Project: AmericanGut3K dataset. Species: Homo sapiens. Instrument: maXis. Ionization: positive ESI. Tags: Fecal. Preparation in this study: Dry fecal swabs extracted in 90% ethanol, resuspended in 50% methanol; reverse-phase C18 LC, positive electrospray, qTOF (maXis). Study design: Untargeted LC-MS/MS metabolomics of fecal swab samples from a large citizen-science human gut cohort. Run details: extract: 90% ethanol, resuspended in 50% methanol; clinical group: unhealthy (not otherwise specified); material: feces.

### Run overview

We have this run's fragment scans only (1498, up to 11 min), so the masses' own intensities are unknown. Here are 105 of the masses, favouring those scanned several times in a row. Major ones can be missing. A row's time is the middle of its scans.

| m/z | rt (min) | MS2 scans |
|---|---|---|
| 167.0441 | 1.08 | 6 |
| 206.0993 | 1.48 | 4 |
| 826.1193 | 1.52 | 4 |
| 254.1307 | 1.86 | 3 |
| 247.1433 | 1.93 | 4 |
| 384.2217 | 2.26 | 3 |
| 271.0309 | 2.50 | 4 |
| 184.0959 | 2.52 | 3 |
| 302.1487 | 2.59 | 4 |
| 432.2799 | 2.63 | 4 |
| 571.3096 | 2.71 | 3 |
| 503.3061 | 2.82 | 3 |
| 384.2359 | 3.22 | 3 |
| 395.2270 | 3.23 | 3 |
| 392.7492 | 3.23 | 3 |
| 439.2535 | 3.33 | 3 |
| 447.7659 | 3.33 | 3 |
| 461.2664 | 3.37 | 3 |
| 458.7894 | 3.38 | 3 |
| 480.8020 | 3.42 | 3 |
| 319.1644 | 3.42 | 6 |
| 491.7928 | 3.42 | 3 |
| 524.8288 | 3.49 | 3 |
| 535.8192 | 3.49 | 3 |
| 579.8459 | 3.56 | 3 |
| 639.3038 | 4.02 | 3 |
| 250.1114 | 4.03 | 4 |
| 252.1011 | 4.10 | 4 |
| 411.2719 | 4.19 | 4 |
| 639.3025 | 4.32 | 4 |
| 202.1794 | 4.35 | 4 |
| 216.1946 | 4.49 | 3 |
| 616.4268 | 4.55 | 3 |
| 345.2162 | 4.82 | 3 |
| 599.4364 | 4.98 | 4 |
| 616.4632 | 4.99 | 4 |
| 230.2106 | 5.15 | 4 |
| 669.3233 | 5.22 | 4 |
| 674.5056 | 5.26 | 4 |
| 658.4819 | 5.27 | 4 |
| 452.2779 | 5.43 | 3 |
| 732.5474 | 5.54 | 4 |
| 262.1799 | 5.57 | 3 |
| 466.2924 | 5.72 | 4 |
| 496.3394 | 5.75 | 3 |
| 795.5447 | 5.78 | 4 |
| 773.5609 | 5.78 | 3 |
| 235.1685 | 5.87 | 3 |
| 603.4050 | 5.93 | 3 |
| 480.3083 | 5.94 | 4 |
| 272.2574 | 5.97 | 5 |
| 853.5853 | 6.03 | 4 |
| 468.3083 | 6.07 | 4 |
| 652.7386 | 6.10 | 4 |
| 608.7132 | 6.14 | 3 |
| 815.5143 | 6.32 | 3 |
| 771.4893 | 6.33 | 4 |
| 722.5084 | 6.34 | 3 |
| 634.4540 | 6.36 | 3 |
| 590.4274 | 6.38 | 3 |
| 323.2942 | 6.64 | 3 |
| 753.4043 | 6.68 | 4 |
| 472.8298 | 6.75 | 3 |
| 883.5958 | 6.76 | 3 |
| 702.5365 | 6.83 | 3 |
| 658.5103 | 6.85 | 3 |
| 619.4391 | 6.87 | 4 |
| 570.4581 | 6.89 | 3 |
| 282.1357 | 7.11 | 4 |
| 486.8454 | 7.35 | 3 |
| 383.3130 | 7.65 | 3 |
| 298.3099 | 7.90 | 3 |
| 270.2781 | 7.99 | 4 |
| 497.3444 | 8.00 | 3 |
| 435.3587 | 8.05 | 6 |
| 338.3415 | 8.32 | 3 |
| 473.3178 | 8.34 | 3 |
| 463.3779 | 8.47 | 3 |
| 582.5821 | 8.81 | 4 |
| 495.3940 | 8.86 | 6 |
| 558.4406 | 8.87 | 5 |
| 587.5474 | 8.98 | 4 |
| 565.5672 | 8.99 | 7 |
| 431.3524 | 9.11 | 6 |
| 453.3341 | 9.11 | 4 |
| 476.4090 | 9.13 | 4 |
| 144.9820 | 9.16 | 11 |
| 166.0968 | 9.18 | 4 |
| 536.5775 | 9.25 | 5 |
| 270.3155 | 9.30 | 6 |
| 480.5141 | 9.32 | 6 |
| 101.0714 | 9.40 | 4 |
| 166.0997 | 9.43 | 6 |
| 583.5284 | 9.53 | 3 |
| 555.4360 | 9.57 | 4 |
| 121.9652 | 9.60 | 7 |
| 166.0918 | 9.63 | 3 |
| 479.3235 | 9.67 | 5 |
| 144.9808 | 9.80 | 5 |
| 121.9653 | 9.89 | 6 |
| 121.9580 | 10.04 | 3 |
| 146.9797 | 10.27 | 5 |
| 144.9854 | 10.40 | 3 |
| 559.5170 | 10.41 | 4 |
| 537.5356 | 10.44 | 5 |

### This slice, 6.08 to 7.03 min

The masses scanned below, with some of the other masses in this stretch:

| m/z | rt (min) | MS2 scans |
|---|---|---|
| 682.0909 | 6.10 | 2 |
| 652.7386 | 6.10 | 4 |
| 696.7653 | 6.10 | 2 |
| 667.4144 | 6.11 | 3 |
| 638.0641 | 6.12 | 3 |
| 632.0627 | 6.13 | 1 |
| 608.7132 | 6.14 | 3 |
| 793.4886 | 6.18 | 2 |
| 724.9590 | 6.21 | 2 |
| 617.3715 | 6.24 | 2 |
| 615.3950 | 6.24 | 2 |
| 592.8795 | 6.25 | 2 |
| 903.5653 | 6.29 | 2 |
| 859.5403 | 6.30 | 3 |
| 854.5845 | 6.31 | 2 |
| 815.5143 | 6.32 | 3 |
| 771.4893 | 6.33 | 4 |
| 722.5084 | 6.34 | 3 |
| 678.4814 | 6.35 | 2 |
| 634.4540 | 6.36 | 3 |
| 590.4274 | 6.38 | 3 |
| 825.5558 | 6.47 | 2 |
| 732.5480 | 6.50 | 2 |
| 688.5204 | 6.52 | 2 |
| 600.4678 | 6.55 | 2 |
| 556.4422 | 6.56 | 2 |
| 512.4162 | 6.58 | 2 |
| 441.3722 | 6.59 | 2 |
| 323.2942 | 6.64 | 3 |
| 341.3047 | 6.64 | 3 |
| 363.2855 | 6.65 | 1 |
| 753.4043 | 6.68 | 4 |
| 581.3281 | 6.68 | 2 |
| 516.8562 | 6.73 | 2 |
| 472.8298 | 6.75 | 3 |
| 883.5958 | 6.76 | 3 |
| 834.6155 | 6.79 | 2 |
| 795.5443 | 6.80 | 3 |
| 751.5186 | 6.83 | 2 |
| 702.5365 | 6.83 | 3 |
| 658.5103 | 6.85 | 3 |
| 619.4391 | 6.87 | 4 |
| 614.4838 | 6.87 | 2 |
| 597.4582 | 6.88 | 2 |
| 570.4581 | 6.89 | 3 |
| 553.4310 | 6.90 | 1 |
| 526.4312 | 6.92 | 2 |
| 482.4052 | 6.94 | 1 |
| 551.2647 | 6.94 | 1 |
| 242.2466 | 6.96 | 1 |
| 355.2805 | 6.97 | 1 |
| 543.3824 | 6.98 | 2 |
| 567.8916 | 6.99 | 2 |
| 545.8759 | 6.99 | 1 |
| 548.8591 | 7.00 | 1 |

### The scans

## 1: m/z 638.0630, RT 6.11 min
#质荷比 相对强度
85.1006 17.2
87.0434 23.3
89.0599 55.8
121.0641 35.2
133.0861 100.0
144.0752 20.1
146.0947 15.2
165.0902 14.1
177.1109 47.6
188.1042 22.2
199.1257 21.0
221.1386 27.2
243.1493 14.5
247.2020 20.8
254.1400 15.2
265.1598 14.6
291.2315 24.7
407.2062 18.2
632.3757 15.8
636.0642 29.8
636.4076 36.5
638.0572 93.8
Small ions: 133.0861 C6H13O3+, 89.0599 C4H9O2+, 87.0434 C4H7O2+, 85.1006 C6H13+. No formula scored well. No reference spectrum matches.

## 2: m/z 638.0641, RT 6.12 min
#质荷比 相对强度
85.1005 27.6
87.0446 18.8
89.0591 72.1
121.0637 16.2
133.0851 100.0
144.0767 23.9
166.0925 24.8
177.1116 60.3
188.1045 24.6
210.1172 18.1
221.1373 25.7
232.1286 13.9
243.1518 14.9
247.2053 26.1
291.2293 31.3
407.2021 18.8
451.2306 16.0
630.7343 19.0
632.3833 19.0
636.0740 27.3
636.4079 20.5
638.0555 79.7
Small ions: 89.0591 C4H9O2+, 87.0446 C4H7O2+, 85.1005 C6H13+. No formula scored well. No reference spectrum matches.

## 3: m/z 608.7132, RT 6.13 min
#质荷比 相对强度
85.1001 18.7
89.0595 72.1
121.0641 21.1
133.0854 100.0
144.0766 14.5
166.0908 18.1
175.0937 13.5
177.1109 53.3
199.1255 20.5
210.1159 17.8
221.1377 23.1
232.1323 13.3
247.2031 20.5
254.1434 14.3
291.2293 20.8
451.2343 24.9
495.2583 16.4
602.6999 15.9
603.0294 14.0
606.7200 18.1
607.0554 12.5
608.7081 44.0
Small ions: 89.0595 C4H9O2+, 85.1001 C6H13+. No formula scored well. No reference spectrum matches.

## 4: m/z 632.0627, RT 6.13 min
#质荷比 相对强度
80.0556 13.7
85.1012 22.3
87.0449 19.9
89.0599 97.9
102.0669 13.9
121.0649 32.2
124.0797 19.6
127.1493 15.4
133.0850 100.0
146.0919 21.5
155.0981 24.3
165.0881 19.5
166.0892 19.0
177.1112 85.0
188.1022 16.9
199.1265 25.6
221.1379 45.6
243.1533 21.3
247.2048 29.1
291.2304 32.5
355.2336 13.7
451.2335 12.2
Small ions: 121.0649 C8H9O+, 89.0599 C4H9O2+, 87.0449 C4H7O2+, 85.1012 C6H13+. No formula scored well. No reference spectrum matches.

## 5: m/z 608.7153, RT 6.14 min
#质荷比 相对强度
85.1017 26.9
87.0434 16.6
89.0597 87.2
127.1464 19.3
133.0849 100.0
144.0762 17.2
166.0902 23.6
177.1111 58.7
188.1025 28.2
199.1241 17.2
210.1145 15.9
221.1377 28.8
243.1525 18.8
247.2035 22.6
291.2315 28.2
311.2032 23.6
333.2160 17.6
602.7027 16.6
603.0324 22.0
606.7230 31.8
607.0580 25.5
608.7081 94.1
Small ions: 144.0762 C5H10N3O2+, 89.0597 C4H9O2+, 87.0434 C4H7O2+, 85.1017 C6H13+. No formula scored well. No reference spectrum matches.

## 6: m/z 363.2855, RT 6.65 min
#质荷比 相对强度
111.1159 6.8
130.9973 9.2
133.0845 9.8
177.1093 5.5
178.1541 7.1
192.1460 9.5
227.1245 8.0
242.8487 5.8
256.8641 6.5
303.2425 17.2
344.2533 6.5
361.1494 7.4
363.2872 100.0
Composition C21H40NaO3+; not identified further. This ion alone may not settle the call.

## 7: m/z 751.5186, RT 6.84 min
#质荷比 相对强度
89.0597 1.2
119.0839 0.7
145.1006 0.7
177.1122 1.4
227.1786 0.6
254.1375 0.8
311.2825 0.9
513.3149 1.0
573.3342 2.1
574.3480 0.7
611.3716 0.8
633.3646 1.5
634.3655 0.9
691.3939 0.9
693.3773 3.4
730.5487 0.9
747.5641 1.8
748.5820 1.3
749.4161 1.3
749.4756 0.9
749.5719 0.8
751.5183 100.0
Best ion formula, uncertain: C37H76NaO13+. This ion alone may not settle the call.

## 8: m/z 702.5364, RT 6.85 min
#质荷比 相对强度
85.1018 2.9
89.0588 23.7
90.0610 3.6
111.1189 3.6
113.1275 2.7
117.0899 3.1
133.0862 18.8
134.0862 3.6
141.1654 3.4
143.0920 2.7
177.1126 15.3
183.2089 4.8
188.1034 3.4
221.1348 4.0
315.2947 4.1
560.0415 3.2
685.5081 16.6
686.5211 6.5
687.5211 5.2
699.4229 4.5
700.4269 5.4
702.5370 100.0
C35H76NO12+; most likely C35H72O12 as [M+NH4]+. No structure assigned. A better scan would help confirm this. Estimated probability 0.70.
Peaks: 85.1018 C6H13+; 89.0588 C4H9O2+; 117.0899 C6H13O2+; 133.0862 C6H13O3+; 177.1126 C8H17O4+; 685.5081 C35H73O12+; 702.5370 precursor
Ranked candidates for C35H72O12 [M+NH4]+: 13% CCCCCCCCCCCCCOCCOCCOCCOCCOCCOCCOCCOCCOCCOCCOCCO; 4% CC(C)CCCCCCCCCCOCCOCCOCCOCCOCCOCCOCCOCCOCCOCCOCCO; 83% something else

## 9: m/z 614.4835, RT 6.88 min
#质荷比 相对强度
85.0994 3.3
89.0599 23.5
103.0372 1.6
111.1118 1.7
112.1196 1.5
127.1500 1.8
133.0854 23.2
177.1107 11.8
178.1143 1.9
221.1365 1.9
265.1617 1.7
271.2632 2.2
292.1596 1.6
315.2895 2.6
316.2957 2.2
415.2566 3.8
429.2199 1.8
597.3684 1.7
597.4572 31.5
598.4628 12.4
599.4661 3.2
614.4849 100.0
[M+NH4]+ of C31H64O10; a weak lead is CCCCCCCCCCCCCOCCOCCOCCOCCOCCOCCOCCOCCOCCO or something close to it. Estimated probability 0.51.
Peaks: 89.0599 C4H9O2+; 133.0854 C6H13O3+; 177.1107 C8H17O4+; 221.1365 C10H21O5+; 271.2632 C17H35O2+; 315.2895 C19H39O3+; 597.4572 C31H65O10+; 614.4849 precursor
Ranked candidates for C31H64O10 [M+NH4]+: 37% CCCCCCCCCCCCCOCCOCCOCCOCCOCCOCCOCCOCCOCCO; 6% CC(C)CCCCCCCCCCOCCOCCOCCOCCOCCOCCOCCOCCOCCO; 4% CCCCCCCCCCC(C)COCCOCCOCCOCCOCCOCCOCCOCCOCCO; 53% something else

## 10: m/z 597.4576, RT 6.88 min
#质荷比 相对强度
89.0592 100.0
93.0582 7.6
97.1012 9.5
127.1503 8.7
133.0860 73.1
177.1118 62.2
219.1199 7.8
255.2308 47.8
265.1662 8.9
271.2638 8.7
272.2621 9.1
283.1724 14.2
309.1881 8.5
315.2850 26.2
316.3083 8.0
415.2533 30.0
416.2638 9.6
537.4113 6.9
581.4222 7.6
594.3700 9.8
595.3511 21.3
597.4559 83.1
Comes out with scan 9, and the two masses fit one molecule, C31H64O10, as [M+NH4]+ there and [M+H]+ here. The ion is then C31H65O10+.
Peaks: 89.0592 C4H9O2+; 97.1012 C7H13+; 133.0860 C6H13O3+; 177.1118 C8H17O4+; 255.2308 C16H31O2+; 271.2638 C17H35O2+; 309.1881 C14H29O7+; 415.2533 C18H39O10+; 581.4222 C30H61O10+; 597.4559 precursor
Ranked candidates for C31H64O10 [M+H]+: 14% CCCCCCCCCCCCCOCCOCCOCCOCCOCCOCCOCCOCCOCCO; 9% COCCCCCCC(OC)C(CCCCCCCCOCCOCCOCCOCCOCCOCCO)OC; 3% CCCCCCCC(CCCCC)OCCOCCOCCOCCOCCOCCOCCOCCOCCO; 74% something else

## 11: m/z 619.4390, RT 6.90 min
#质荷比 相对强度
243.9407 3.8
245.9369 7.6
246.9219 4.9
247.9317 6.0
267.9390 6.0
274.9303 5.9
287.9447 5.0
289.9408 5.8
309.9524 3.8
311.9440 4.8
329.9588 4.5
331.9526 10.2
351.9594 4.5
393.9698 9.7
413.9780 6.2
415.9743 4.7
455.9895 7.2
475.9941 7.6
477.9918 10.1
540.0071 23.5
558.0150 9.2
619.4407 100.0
Appears at about the same time as scan 9, and the two masses fit one molecule, C31H64O10, as [M+NH4]+ there and [M+Na]+ here. That would make the ion C31H64NaO10+.

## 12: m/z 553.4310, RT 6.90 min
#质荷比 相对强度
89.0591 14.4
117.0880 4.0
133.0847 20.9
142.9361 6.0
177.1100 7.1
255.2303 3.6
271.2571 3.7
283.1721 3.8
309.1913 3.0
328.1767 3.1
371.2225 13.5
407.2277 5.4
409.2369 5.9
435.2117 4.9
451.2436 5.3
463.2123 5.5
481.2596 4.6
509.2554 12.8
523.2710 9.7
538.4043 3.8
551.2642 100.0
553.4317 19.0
Composition C29H61O9+; not identified further. A better scan would help confirm this. Much of the strong signal is not assigned to this ion.

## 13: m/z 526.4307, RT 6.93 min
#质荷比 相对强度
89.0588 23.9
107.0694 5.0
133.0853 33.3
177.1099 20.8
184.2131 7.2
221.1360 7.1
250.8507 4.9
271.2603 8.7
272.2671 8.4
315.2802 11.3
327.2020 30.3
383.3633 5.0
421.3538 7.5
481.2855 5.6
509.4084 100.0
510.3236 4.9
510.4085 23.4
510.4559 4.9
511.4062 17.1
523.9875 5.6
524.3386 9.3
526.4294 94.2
Best ion formula, uncertain: C27H60NO8+. This ion alone may not settle the call.

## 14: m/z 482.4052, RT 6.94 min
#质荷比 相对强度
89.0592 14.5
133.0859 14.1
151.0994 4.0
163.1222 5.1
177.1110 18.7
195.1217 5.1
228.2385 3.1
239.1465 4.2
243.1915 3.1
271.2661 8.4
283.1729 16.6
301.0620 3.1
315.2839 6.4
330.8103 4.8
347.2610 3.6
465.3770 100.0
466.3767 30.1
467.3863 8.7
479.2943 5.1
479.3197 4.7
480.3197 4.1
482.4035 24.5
Best ion formula, uncertain: C25H56NO7+. This ion alone may not settle the call. Estimated probability 0.73.
Peaks: 195.1217 C8H19O5+; 283.1729 C12H27O7+; 465.3770 C25H53O7+; 482.4035 precursor

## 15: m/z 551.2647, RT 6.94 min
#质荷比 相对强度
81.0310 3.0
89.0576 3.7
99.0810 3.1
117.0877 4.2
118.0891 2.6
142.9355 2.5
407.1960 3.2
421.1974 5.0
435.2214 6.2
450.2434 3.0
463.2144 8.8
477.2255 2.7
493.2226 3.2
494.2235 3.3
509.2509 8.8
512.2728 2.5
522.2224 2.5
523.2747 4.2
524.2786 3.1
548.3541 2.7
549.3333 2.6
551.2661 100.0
Best ion formula, uncertain: C33H35N4O4+. Estimated probability 0.59.
Peaks: 81.0310 C3H3N3+•; 99.0810 C6H11O+; 407.1960 C24H27N2O4+; 421.1974 C24H27N3O4+•; 450.2434 C31H32NO2+; 463.2144 C29H27N4O2+; 477.2255 C30H29N4O2+; 493.2226 C30H29N4O3+; 509.2509 C31H33N4O3+; 522.2224 C31H30N4O4+•; 551.2661 precursor

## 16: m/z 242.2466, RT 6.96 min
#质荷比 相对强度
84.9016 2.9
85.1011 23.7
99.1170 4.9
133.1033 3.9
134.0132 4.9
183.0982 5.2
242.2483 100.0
Composition C15H32NO+; not identified further. A better scan would help confirm this. Estimated probability 0.96.
Peaks: 85.1011 C6H13+; 99.1170 C7H15+; 242.2483 precursor

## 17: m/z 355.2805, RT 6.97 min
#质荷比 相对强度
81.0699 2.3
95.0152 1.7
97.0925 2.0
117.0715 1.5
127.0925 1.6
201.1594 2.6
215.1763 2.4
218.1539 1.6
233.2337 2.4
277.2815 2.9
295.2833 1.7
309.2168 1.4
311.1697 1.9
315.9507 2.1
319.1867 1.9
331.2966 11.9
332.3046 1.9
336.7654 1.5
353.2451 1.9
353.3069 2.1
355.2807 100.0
Best ion formula, uncertain: C19H40NaO4+. This ion alone may not settle the call.

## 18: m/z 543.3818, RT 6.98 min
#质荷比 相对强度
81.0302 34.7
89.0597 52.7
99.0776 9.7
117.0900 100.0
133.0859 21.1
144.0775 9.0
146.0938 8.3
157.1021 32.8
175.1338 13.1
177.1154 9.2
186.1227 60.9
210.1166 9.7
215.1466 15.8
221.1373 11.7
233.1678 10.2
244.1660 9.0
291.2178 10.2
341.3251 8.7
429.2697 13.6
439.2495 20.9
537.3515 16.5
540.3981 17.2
Small ions: 133.0859 C6H13O3+, 89.0597 C4H9O2+. No formula scored well. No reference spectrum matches.

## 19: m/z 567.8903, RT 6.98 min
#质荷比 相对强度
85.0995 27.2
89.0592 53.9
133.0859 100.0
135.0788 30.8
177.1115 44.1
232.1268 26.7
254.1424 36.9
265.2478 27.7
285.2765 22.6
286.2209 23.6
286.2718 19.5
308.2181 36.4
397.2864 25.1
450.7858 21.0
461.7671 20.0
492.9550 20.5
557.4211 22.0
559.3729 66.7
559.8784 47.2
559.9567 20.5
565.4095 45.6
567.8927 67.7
Small ions: 133.0859 C6H13O3+, 89.0592 C4H9O2+. No formula scored well. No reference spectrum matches.

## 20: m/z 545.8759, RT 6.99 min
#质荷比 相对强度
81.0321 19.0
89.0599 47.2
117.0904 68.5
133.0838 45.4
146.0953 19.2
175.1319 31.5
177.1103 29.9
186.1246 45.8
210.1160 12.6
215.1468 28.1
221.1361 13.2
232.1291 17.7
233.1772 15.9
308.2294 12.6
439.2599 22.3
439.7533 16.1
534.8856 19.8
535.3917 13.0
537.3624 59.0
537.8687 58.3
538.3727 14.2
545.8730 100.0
Small ions: 146.0953 C10H12N+, 89.0599 C4H9O2+. No formula scored well. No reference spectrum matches.

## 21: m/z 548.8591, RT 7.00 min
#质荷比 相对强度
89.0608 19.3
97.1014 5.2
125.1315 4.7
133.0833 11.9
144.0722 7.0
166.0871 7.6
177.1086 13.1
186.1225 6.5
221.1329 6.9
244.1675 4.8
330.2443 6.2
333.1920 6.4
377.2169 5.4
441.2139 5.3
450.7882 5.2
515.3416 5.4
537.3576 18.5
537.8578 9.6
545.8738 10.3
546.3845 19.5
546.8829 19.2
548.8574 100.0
Small ions: 125.1315 C9H17+, 97.1014 C7H13+. No formula scored well. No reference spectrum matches.

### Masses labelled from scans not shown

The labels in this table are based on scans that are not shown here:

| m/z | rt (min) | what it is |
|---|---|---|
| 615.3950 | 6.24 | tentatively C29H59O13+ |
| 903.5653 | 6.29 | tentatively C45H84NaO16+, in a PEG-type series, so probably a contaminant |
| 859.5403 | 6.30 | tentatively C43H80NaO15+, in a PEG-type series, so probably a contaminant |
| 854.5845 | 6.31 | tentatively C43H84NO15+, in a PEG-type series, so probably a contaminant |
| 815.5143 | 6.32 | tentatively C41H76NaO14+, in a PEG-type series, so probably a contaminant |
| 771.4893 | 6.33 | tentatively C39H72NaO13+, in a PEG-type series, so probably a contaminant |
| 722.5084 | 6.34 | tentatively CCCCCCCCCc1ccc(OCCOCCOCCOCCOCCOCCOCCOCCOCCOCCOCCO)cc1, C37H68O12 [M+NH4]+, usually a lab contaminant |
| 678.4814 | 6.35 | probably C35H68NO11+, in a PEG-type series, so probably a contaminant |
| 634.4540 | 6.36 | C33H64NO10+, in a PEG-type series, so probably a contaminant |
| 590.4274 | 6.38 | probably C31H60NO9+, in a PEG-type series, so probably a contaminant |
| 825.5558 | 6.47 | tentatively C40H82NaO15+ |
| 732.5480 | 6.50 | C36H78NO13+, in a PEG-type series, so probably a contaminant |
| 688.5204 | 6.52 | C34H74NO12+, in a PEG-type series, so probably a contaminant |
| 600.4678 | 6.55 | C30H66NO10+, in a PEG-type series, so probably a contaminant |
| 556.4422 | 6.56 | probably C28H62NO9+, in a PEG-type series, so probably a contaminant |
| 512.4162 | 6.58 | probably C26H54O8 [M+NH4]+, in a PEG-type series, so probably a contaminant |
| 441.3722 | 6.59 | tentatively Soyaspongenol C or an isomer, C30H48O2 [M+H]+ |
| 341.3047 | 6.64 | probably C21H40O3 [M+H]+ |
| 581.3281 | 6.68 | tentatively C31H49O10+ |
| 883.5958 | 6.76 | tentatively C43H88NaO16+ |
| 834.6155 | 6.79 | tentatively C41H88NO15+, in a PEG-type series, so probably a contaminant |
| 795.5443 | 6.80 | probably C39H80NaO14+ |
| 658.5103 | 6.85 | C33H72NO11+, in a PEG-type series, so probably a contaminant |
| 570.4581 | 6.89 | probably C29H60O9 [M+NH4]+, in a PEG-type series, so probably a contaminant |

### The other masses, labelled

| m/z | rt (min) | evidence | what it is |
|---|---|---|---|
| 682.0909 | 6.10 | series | likely an ethoxylated polymer, in a series 44.026 Da apart in neutral mass |
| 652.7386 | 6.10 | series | likely an ethoxylated polymer, in a series 44.026 Da apart in neutral mass |
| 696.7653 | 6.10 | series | likely an ethoxylated polymer, in a series 44.026 Da apart in neutral mass |
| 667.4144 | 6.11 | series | likely an ethoxylated polymer, in a series 44.026 Da apart in neutral mass |
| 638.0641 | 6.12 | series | likely an ethoxylated polymer, in a series 44.026 Da apart in neutral mass |
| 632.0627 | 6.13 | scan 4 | not assigned |
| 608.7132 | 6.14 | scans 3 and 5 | not assigned |
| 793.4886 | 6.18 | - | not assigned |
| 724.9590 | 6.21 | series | likely an ethoxylated polymer, in a series 44.026 Da apart in neutral mass |
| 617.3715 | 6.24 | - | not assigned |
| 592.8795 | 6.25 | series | likely an ethoxylated polymer, in a series 44.026 Da apart in neutral mass |
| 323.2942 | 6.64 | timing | probably [M+H-H2O]+ of the molecule that gives 341.3047 (C21H40O3) |
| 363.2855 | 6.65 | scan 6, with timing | probably [M+Na]+ of the molecule that gives 341.3047 (C21H40O3) |
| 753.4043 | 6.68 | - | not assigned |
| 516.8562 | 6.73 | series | likely an ethoxylated polymer, in a series 44.026 Da apart in neutral mass |
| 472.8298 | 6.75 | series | likely an ethoxylated polymer, in a series 44.026 Da apart in neutral mass |
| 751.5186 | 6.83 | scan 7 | tentatively C37H76NaO13+ |
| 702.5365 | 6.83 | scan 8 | probably C35H72O12 [M+NH4]+, in a PEG-type series, so probably a contaminant |
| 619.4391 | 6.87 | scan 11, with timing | probably [M+Na]+ of the molecule that gives 614.4838 (tentatively CCCCCCCCCCCCCOCCOCCOCCOCCOCCOCCOCCOCCOCCO or an isomer), usually a lab contaminant |
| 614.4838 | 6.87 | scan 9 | tentatively CCCCCCCCCCCCCOCCOCCOCCOCCOCCOCCOCCOCCOCCO or an isomer, C31H64O10 [M+NH4]+, usually a lab contaminant |
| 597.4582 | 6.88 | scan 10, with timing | probably [M+H]+ of the molecule that gives 614.4838 (tentatively CCCCCCCCCCCCCOCCOCCOCCOCCOCCOCCOCCOCCOCCO or an isomer), usually a lab contaminant |
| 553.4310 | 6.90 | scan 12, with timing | probably [M+H]+ of the molecule that gives 570.4581 (C29H60O9), in a PEG-type series, so probably a contaminant |
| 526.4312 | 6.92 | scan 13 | tentatively C27H60NO8+, in a PEG-type series, so probably a contaminant |
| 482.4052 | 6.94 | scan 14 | tentatively C25H56NO7+, in a PEG-type series, so probably a contaminant |
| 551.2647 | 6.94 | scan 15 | tentatively C33H35N4O4+ |
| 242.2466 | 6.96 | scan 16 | probably C15H32NO+ |
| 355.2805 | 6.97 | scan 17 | tentatively C19H40NaO4+ |
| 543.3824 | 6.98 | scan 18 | not assigned |
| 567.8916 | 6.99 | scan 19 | not assigned |
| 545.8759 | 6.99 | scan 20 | not assigned |
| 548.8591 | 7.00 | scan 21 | not assigned |

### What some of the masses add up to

- At 6.64 min, 3 masses probably come from one molecule, C21H40O3: 341.3047 [M+H]+, 363.2855 [M+Na]+ and 323.2942 [M+H-H2O]+.
- At 6.87 min, 3 masses probably come from one molecule, tentatively CCCCCCCCCCCCCOCCOCCOCCOCCOCCOCCOCCOCCOCCO or an isomer (C31H64O10), usually a lab contaminant: 614.4838 [M+NH4]+, 597.4582 [M+H]+ and 619.4391 [M+Na]+.
- At 6.89 min, 2 masses probably come from one molecule, C29H60O9, in a PEG-type series, so probably a contaminant: 570.4581 [M+NH4]+ and 553.4310 [M+H]+.